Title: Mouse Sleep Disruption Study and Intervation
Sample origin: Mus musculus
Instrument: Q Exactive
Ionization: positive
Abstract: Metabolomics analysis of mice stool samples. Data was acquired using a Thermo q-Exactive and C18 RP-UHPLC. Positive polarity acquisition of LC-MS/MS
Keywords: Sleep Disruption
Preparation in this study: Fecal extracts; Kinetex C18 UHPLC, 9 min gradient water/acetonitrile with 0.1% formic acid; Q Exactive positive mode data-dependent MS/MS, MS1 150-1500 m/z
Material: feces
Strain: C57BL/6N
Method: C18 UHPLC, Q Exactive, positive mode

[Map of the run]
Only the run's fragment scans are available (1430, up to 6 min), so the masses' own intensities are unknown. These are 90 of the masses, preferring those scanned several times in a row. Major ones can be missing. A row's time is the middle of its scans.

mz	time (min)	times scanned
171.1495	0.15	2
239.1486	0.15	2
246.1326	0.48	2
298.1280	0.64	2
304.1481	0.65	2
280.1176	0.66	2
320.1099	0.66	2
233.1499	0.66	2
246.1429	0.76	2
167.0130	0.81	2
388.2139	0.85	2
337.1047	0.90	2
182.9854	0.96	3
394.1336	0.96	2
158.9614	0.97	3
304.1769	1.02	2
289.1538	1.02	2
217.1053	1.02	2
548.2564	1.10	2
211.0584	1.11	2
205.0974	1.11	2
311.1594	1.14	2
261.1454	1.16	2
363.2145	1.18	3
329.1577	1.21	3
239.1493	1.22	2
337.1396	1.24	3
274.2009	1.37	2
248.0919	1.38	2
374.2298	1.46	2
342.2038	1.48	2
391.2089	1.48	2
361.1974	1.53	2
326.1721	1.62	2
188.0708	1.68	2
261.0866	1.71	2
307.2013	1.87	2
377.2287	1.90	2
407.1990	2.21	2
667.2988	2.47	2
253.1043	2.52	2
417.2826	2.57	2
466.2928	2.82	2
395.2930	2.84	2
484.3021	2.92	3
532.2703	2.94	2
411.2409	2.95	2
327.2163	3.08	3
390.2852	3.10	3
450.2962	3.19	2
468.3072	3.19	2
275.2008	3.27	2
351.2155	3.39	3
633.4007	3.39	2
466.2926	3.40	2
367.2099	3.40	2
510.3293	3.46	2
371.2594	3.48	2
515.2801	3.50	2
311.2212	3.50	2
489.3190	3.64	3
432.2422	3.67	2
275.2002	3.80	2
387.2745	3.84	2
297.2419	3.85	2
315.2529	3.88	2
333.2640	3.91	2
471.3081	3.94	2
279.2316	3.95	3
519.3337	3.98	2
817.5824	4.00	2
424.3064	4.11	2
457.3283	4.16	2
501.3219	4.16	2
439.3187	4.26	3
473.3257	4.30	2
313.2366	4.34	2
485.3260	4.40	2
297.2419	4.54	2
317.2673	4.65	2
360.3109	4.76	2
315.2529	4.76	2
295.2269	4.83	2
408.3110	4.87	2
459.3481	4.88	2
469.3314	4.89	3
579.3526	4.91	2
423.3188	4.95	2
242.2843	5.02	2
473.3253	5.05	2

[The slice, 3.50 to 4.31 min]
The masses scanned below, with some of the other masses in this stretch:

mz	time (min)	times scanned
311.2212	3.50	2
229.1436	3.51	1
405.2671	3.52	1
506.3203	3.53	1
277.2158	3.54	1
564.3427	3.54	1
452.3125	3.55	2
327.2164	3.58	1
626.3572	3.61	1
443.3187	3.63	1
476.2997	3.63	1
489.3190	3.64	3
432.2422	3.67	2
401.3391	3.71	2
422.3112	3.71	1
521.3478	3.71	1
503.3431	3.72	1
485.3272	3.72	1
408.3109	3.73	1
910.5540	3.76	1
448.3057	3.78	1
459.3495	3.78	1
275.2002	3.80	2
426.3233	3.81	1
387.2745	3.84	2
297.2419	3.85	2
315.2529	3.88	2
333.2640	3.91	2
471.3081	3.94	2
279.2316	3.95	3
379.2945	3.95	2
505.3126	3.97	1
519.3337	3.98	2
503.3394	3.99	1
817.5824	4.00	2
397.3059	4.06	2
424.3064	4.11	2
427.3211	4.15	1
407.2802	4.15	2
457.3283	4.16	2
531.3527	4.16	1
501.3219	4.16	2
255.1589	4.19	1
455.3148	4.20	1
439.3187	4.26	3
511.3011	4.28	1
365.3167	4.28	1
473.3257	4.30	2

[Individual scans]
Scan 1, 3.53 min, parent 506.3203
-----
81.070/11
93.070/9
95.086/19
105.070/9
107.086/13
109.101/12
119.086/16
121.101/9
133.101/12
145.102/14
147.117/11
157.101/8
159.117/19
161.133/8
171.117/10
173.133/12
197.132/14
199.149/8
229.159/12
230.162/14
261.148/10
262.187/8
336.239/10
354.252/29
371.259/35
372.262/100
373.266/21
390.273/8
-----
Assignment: C29H45O7+; most likely C29H44O7 as [M+H]+. No structure assigned. The selected precursor is its M+1 isotope peak. Confidence 0.88.

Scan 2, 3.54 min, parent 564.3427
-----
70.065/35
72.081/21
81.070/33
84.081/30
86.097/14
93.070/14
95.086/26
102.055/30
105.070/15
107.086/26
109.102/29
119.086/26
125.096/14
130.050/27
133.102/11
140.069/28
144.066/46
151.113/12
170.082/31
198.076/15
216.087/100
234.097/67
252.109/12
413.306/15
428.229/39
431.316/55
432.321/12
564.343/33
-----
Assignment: Low-mass fragments fit 170.082 C8H12NO3+, 151.113 C10H15O+, 144.066 C6H10NO3+, 130.050 C5H8NO3+, 125.096 C8H13O+, 119.086 C9H11+, 109.102 C8H13+, 107.086 C8H11+, 105.070 C8H9+, 102.055 C4H8NO2+, 95.086 C7H11+, 93.070 C7H9+, 86.097 C5H12N+, 84.081 C5H10N+, 81.070 C6H9+, 72.081 C4H10N+, 70.065 C4H8N+. Possible markers: 84.081 (lysine or pipecolate immonium), 70.065 (proline immonium).

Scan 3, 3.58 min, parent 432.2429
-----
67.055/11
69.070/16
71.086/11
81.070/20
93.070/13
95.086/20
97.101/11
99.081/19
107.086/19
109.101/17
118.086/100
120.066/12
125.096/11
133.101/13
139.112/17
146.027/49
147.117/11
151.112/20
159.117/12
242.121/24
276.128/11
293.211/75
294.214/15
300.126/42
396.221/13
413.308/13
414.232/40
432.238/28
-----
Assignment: Ion formula probably C21H38NO6S+. A better scan would help confirm this. Confidence 0.71.
Peak formulas, by exact mass:
- 432.238: precursor
- 414.232: C21H36NO5S+ loss of H2O
- 396.221: C21H34NO4S+ loss of 2 H2O
- 300.126: C14H22NO4S+
- 293.211: C18H29O3+
- 276.128: C12H22NO4S+
- 242.121: C12H20NO2S+
- 159.117: C12H15+
- 151.112: C10H15O+
- 147.117: C11H15+
- 146.027: C5H8NO2S+
- 139.112: C9H15O+
- 125.096: C8H13O+
- 120.066: C4H10NO3+
- 118.086: C5H12NO2+
- 109.101: C8H13+
- 107.086: C8H11+
- 99.081: C6H11O+
- 97.101: C7H13+
- 95.086: C7H11+
- 93.070: C7H9+
- 81.070: C6H9+
- 71.086: C5H11+
- 69.070: C5H9+
- 67.055: C5H7+

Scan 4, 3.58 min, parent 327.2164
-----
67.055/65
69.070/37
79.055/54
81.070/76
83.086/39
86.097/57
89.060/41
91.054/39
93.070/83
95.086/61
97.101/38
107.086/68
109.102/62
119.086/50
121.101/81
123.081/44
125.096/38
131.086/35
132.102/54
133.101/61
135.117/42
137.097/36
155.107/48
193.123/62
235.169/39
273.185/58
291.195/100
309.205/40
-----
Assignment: Precursor loses H2O to 309.205, 2 H2O to 291.195, 3 H2O to 273.185. Low-mass fragments fit 155.107 C9H15O2+, 137.097 C9H13O+, 135.117 C10H15+, 132.102 C6H14NO2+, 131.086 C10H11+, 119.086 C9H11+, 109.102 C8H13+, 107.086 C8H11+, 97.101 C7H13+, 95.086 C7H11+, 93.070 C7H9+, 91.054 C7H7+, 89.060 C4H9O2+, 86.097 C5H12N+, 83.086 C6H11+, 81.070 C6H9+, 79.055 C6H7+, 69.070 C5H9+, 67.055 C5H7+. Possible markers: 91.054 (benzyl or tropylium), 89.060 (polyethylene glycol unit), 86.097 (leucine or isoleucine immonium).

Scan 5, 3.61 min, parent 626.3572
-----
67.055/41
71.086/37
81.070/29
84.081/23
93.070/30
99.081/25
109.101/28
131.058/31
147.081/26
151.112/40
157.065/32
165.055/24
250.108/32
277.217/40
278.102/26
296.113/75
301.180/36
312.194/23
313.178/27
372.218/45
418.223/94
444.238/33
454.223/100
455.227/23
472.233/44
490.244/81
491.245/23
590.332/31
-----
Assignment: Low-mass fragments fit 151.112 C10H15O+, 109.101 C8H13+, 93.070 C7H9+, 84.081 C5H10N+, 81.070 C6H9+, 71.086 C5H11+, 67.055 C5H7+. Possible markers: 84.081 (lysine or pipecolate immonium).

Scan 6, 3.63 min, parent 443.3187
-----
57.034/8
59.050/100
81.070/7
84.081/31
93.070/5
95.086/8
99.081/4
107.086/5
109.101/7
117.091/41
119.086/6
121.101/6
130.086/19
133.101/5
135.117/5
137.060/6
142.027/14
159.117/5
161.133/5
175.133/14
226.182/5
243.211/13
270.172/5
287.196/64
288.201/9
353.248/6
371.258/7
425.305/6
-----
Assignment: Low-mass fragments fit 159.117 C12H15+, 130.086 C6H12NO2+, 119.086 C9H11+, 109.101 C8H13+, 95.086 C7H11+, 93.070 C7H9+, 84.081 C5H10N+, 81.070 C6H9+, 59.050 C3H7O+, 57.034 C3H5O+. Possible markers: 84.081 (lysine or pipecolate immonium).

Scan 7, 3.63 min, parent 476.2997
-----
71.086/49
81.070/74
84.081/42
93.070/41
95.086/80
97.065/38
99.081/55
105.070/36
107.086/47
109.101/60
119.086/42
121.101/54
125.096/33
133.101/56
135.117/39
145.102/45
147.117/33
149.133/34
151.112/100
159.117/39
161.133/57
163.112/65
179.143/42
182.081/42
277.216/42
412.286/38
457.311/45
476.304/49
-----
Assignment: Ion formula probably C27H42NO6+. Confidence 0.79.
Peak formulas, by exact mass:
- 476.304: precursor
- 412.286: C26H38NO3+ loss of CH2O2 + H2O
- 277.216: C18H29O2+
- 182.081: C9H12NO3+
- 179.143: C12H19O+
- 163.112: C11H15O+
- 161.133: C12H17+
- 159.117: C12H15+
- 151.112: C10H15O+
- 149.133: C11H17+
- 147.117: C11H15+
- 145.102: C11H13+
- 135.117: C10H15+
- 125.096: C8H13O+
- 119.086: C9H11+
- 109.101: C8H13+
- 107.086: C8H11+
- 105.070: C8H9+
- 99.081: C6H11O+
- 97.065: C6H9O+
- 95.086: C7H11+
- 93.070: C7H9+
- 84.081: C5H10N+
- 81.070: C6H9+
- 71.086: C5H11+

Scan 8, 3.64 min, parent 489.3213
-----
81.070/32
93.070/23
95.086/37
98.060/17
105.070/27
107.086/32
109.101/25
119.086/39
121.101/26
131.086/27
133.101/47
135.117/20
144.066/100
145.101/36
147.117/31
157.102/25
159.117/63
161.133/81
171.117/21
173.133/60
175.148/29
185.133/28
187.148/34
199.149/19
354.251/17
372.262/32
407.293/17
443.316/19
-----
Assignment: C29H45O6+; most likely C29H44O6 as [M+H]+. No structure assigned. Confidence 0.80. Class: Prenol lipids.
Peak formulas, by exact mass:
- 443.316: C28H43O4+ loss of CH2O2
- 407.293: C28H39O2+
- 199.149: C15H19+
- 187.148: C14H19+
- 185.133: C14H17+
- 175.148: C13H19+
- 173.133: C13H17+
- 171.117: C13H15+
- 161.133: C12H17+
- 159.117: C12H15+
- 157.102: C12H13+
- 147.117: C11H15+
- 145.101: C11H13+
- 135.117: C10H15+
- 131.086: C10H11+
- 119.086: C9H11+
- 109.101: C8H13+
- 107.086: C8H11+
- 105.070: C8H9+
- 95.086: C7H11+
- 93.070: C7H9+
- 81.070: C6H9+
Chance of each structure for C29H44O6 [M+H]+:
- CC1(C)CCC2(C(=O)O)CCC3=C(CCC4C3(C)CCC3C4(C)CC(O)C(O)C3(C)C(=O)O)C2C1 28%
- not listed 72%

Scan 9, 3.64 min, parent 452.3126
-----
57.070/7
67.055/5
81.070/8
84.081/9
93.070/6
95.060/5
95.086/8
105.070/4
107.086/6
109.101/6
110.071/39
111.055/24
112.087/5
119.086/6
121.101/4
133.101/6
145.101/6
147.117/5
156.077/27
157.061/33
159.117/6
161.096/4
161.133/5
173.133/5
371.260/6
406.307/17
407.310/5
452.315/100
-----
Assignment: C24H42N3O5+; most likely C24H41N3O5 as [M+H]+. No structure assigned. A better scan would help confirm this. Confidence 0.72.
Peak formulas, by exact mass:
- 452.315: precursor
- 406.307: C23H40N3O3+ loss of CH2O2
- 173.133: C13H17+
- 161.133: C12H17+
- 161.096: C11H13O+
- 159.117: C12H15+
- 157.061: C6H9N2O3+
- 156.077: C6H10N3O2+
- 147.117: C11H15+
- 145.101: C11H13+
- 119.086: C9H11+
- 112.087: C5H10N3+
- 111.055: C5H7N2O+
- 110.071: C5H8N3+
- 109.101: C8H13+
- 107.086: C8H11+
- 105.070: C8H9+
- 95.086: C7H11+
- 95.060: C5H7N2+
- 93.070: C7H9+
- 84.081: C5H10N+
- 81.070: C6H9+
- 67.055: C5H7+
- 57.070: C4H9+

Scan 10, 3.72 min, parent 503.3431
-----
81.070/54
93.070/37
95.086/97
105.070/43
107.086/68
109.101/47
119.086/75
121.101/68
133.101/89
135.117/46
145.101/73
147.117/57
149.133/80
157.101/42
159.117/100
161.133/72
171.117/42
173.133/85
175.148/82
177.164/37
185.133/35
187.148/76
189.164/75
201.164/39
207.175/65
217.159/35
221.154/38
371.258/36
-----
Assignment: Low-mass fragments fit 173.133 C13H17+, 171.117 C13H15+, 161.133 C12H17+, 159.117 C12H15+, 157.101 C12H13+, 149.133 C11H17+, 147.117 C11H15+, 145.101 C11H13+, 135.117 C10H15+, 119.086 C9H11+, 109.101 C8H13+, 107.086 C8H11+, 105.070 C8H9+, 95.086 C7H11+, 93.070 C7H9+, 81.070 C6H9+.

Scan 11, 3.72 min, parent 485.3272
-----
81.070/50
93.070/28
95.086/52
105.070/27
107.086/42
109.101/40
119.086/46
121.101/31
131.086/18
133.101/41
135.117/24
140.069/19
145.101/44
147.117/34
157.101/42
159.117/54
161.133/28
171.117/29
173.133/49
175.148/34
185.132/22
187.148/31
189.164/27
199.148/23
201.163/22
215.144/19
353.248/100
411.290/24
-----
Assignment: Low-mass fragments fit 173.133 C13H17+, 171.117 C13H15+, 161.133 C12H17+, 159.117 C12H15+, 157.101 C12H13+, 147.117 C11H15+, 145.101 C11H13+, 135.117 C10H15+, 131.086 C10H11+, 119.086 C9H11+, 109.101 C8H13+, 107.086 C8H11+, 105.070 C8H9+, 95.086 C7H11+, 93.070 C7H9+, 81.070 C6H9+.

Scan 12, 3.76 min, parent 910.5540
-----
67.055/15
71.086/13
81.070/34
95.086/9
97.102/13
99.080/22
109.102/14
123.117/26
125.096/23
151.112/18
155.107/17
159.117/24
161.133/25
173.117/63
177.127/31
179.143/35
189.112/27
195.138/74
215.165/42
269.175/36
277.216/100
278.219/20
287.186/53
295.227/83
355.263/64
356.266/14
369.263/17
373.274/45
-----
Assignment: Low-mass fragments fit 161.133 C12H17+, 159.117 C12H15+, 151.112 C10H15O+, 123.117 C9H15+, 109.102 C8H13+, 97.102 C7H13+, 95.086 C7H11+, 81.070 C6H9+, 71.086 C5H11+, 67.055 C5H7+.

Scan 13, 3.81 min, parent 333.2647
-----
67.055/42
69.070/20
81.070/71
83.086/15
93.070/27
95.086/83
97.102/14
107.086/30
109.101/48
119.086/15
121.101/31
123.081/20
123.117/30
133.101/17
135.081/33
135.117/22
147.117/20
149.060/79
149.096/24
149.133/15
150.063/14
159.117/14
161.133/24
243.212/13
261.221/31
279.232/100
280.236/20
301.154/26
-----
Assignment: [M+H]+ of C18H36O5; a weak lead is 9,10,11-trihydroxyoctadecanoic acid, CCCCCCCC(O)C(O)C(O)CCCCCCCC(=O)O or something close to it. Confidence 0.64. Class: Fatty Acyls.
Peak formulas, by exact mass:
- 279.232: C18H31O2+ loss of 3 H2O
- 261.221: C18H29O+
- 243.212: C18H27+
- 161.133: C12H17+
- 159.117: C12H15+
- 149.133: C11H17+
- 149.096: C10H13O+
- 147.117: C11H15+
- 135.117: C10H15+
- 135.081: C9H11O+
- 123.117: C9H15+
- 123.081: C8H11O+
- 119.086: C9H11+
- 109.101: C8H13+
- 107.086: C8H11+
- 97.102: C7H13+
- 95.086: C7H11+
- 93.070: C7H9+
- 83.086: C6H11+
- 81.070: C6H9+
- 69.070: C5H9+
- 67.055: C5H7+
Chance of each structure for C18H36O5 [M+H]+:
- 9,10,11-trihydroxyoctadecanoic acid, CCCCCCCC(O)C(O)C(O)CCCCCCCC(=O)O 11%
- Isophloionolic acid, O=C(O)CCCCCCCC(O)C(O)CCCCCCCCO 5%
- 9,10,12-trihydroxyoctadecanoic acid, CCCCCCC(O)CC(O)C(O)CCCCCCCC(=O)O 3%
- not listed 81%

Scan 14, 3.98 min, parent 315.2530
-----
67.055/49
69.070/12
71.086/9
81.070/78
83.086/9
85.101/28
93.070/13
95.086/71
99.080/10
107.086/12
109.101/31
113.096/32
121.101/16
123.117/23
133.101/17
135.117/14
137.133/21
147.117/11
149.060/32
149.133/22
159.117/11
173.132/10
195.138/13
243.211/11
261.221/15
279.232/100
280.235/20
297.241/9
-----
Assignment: Appears at about the same time as scan 13, and the two masses fit one molecule, C18H36O5, as [M+H]+ there and [M+H-H2O]+ here. That would make the ion C18H35O4+.
Peak formulas, by exact mass:
- 297.241: C18H33O3+ loss of H2O
- 279.232: C18H31O2+ loss of 2 H2O
- 261.221: C18H29O+ loss of 3 H2O
- 243.211: C18H27+
- 173.132: C13H17+
- 159.117: C12H15+
- 149.133: C11H17+
- 147.117: C11H15+
- 137.133: C10H17+
- 135.117: C10H15+
- 123.117: C9H15+
- 113.096: C7H13O+
- 109.101: C8H13+
- 107.086: C8H11+
- 99.080: C6H11O+
- 95.086: C7H11+
- 93.070: C7H9+
- 85.101: C6H13+
- 83.086: C6H11+
- 81.070: C6H9+
- 71.086: C5H11+
- 69.070: C5H9+
- 67.055: C5H7+

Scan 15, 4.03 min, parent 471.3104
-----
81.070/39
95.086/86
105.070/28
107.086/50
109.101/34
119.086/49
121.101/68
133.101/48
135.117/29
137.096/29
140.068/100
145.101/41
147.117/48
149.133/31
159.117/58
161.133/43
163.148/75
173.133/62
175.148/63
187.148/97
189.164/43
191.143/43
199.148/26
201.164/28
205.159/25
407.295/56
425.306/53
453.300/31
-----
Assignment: The ion is C29H43O5+. Confidence 0.91.
Peak formulas, by exact mass:
- 453.300: C29H41O4+ loss of H2O
- 425.306: C28H41O3+ loss of CH2O2
- 407.295: C28H39O2+ loss of CH2O2 + H2O
- 205.159: C14H21O+
- 201.164: C15H21+
- 199.148: C15H19+
- 191.143: C13H19O+
- 189.164: C14H21+
- 187.148: C14H19+
- 175.148: C13H19+
- 173.133: C13H17+
- 163.148: C12H19+
- 161.133: C12H17+
- 159.117: C12H15+
- 149.133: C11H17+
- 147.117: C11H15+
- 145.101: C11H13+
- 137.096: C9H13O+
- 135.117: C10H15+
- 119.086: C9H11+
- 109.101: C8H13+
- 107.086: C8H11+
- 105.070: C8H9+
- 95.086: C7H11+
- 81.070: C6H9+

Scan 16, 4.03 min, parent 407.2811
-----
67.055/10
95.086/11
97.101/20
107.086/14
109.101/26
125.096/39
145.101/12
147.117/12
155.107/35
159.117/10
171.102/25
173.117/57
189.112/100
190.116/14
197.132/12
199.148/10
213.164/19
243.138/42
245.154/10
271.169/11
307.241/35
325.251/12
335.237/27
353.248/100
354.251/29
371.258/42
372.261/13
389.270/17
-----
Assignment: [M+H]+ of C24H38O5; probably 3-alpha-7-beta-12-keto, CC(CCC(=O)O)C1CCC2C3C(O)CC4CC(O)CCC4(C)C3CC(=O)C12C or a near isomer. Confidence 0.82. Class: Steroids and steroid derivatives.
Peak formulas, by exact mass:
- 389.270: C24H37O4+ loss of H2O
- 371.258: C24H35O3+ loss of 2 H2O
- 353.248: C24H33O2+ loss of 3 H2O
- 335.237: C24H31O+
- 307.241: C23H31+
- 245.154: C16H21O2+
- 213.164: C16H21+
- 199.148: C15H19+
- 197.132: C15H17+
- 189.112: C9H17O4+
- 173.117: C9H17O3+
- 171.102: C9H15O3+
- 159.117: C12H15+
- 155.107: C9H15O2+
- 147.117: C11H15+
- 145.101: C11H13+
- 125.096: C8H13O+
- 109.101: C8H13+
- 107.086: C8H11+
- 97.101: C7H13+
- 95.086: C7H11+
- 67.055: C5H7+
Chance of each structure for C24H38O5 [M+H]+:
- 3-alpha-7-beta-12-keto, CC(CCC(=O)O)C1CCC2C3C(O)CC4CC(O)CCC4(C)C3CC(=O)C12C 49%
- 3alpha,12beta-Dihydroxy-11-oxo-5beta-cholan-24-oic Acid, CC(CCC(=O)O)C1CCC2C3CCC4CC(O)CCC4(C)C3C(=O)C(O)C12C 13%
- 3alpha,9alpha-Dihydroxy-11-oxo-5beta-cholan-24-oic Acid, CC(CCC(=O)O)C1CCC2C3CCC4CC(O)CCC4(C)C3(O)C(=O)CC12C 6%
- CC(CCC(=O)O)C1CC(=O)C2C3CCC4CC(O)CCC4(C)C3CC(O)C12C 6%
- not listed 26%

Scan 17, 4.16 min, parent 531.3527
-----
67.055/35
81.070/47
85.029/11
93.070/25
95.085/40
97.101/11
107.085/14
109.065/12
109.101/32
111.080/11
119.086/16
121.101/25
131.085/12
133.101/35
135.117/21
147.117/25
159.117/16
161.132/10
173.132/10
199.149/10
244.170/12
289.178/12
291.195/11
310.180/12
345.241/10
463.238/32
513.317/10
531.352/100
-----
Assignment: Low-mass fragments fit 173.132 C13H17+, 161.132 C12H17+, 159.117 C12H15+, 147.117 C11H15+, 135.117 C10H15+, 131.085 C10H11+, 119.086 C9H11+, 109.101 C8H13+, 107.085 C8H11+, 97.101 C7H13+, 95.085 C7H11+, 93.070 C7H9+, 85.029 C4H5O2+, 81.070 C6H9+, 67.055 C5H7+.

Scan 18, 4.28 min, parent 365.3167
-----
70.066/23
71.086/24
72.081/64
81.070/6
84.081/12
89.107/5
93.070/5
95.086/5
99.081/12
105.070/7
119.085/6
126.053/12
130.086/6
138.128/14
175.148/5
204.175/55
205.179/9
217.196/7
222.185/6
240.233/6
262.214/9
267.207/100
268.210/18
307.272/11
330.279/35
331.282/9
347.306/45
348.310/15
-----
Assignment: Ion formula probably C22H41N2O2+. Confidence 0.53.
Peak formulas, by exact mass:
- 347.306: C22H39N2O+ loss of H2O
- 330.279: C22H36NO+ loss of H2O + NH3
- 267.207: C15H27N2O2+ loss of C7H14
- 240.233: C15H30NO+
- 222.185: C14H24NO+
- 217.196: C16H25+
- 204.175: C14H22N+
- 175.148: C13H19+
- 138.128: C9H16N+
- 130.086: C6H12NO2+
- 119.085: C9H11+
- 105.070: C8H9+
- 99.081: C6H11O+
- 95.086: C7H11+
- 93.070: C7H9+
- 89.107: C4H13N2+
- 84.081: C5H10N+
- 81.070: C6H9+
- 72.081: C4H10N+
- 71.086: C5H11+
- 70.066: C4H8N+

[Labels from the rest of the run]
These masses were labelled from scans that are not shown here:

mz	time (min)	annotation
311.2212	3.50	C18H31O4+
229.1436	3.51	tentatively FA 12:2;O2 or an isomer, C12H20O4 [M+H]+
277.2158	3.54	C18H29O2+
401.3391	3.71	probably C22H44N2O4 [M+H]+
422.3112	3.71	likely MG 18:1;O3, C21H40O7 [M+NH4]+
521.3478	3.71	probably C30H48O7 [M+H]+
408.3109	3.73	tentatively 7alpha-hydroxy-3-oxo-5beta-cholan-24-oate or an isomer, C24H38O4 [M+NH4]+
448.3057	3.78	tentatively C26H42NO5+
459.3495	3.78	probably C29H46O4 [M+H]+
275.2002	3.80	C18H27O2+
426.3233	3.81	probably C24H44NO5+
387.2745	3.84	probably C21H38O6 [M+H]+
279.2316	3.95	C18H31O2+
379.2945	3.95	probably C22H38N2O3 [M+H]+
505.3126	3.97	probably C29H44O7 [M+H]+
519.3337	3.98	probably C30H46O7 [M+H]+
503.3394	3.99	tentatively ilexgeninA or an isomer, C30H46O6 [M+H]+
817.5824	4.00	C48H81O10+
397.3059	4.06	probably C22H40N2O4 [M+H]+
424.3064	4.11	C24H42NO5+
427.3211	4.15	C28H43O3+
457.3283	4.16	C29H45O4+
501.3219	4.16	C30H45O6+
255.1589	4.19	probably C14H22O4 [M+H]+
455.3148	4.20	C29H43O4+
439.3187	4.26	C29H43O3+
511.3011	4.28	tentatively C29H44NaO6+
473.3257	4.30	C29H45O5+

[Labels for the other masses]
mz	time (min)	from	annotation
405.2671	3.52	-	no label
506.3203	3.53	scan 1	perhaps an isotope peak of C29H45O7+
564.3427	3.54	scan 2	no label
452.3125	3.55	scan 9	probably C24H41N3O5 [M+H]+
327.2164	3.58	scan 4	no label
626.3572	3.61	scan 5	no label
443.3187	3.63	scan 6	no label
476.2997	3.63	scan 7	tentatively C27H42NO6+
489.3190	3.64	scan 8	probably C29H44O6 [M+H]+
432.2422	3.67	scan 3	tentatively C21H38NO6S+
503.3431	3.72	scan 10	no label
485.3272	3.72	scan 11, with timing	probably [M+H-2H2O]+ of the molecule that gives 521.3478 (C30H48O7)
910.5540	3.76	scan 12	no label
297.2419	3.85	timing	probably [M+H-2H2O]+ of the molecule that gives 333.2640 (tentatively 9,10,11-trihydroxyoctadecanoic acid or an isomer)
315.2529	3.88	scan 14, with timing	probably [M+H-H2O]+ of the molecule that gives 333.2640 (tentatively 9,10,11-trihydroxyoctadecanoic acid or an isomer)
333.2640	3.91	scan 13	tentatively 9,10,11-trihydroxyoctadecanoic acid or an isomer, C18H36O5 [M+H]+
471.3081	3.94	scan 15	C29H43O5+
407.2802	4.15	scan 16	likely 3-alpha-7-beta-12-keto or an isomer, C24H38O5 [M+H]+
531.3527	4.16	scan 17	no label
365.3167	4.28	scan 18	tentatively C22H41N2O2+

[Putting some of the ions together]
- At 3.71 min, 2 masses probably come from one molecule, C30H48O7: 521.3478 [M+H]+ and 485.3272 [M+H-2H2O]+.
- At 3.91 min, 3 masses probably come from one molecule, tentatively 9,10,11-trihydroxyoctadecanoic acid or an isomer (C18H36O5): 333.2640 [M+H]+, 315.2529 [M+H-H2O]+ and 297.2419 [M+H-2H2O]+.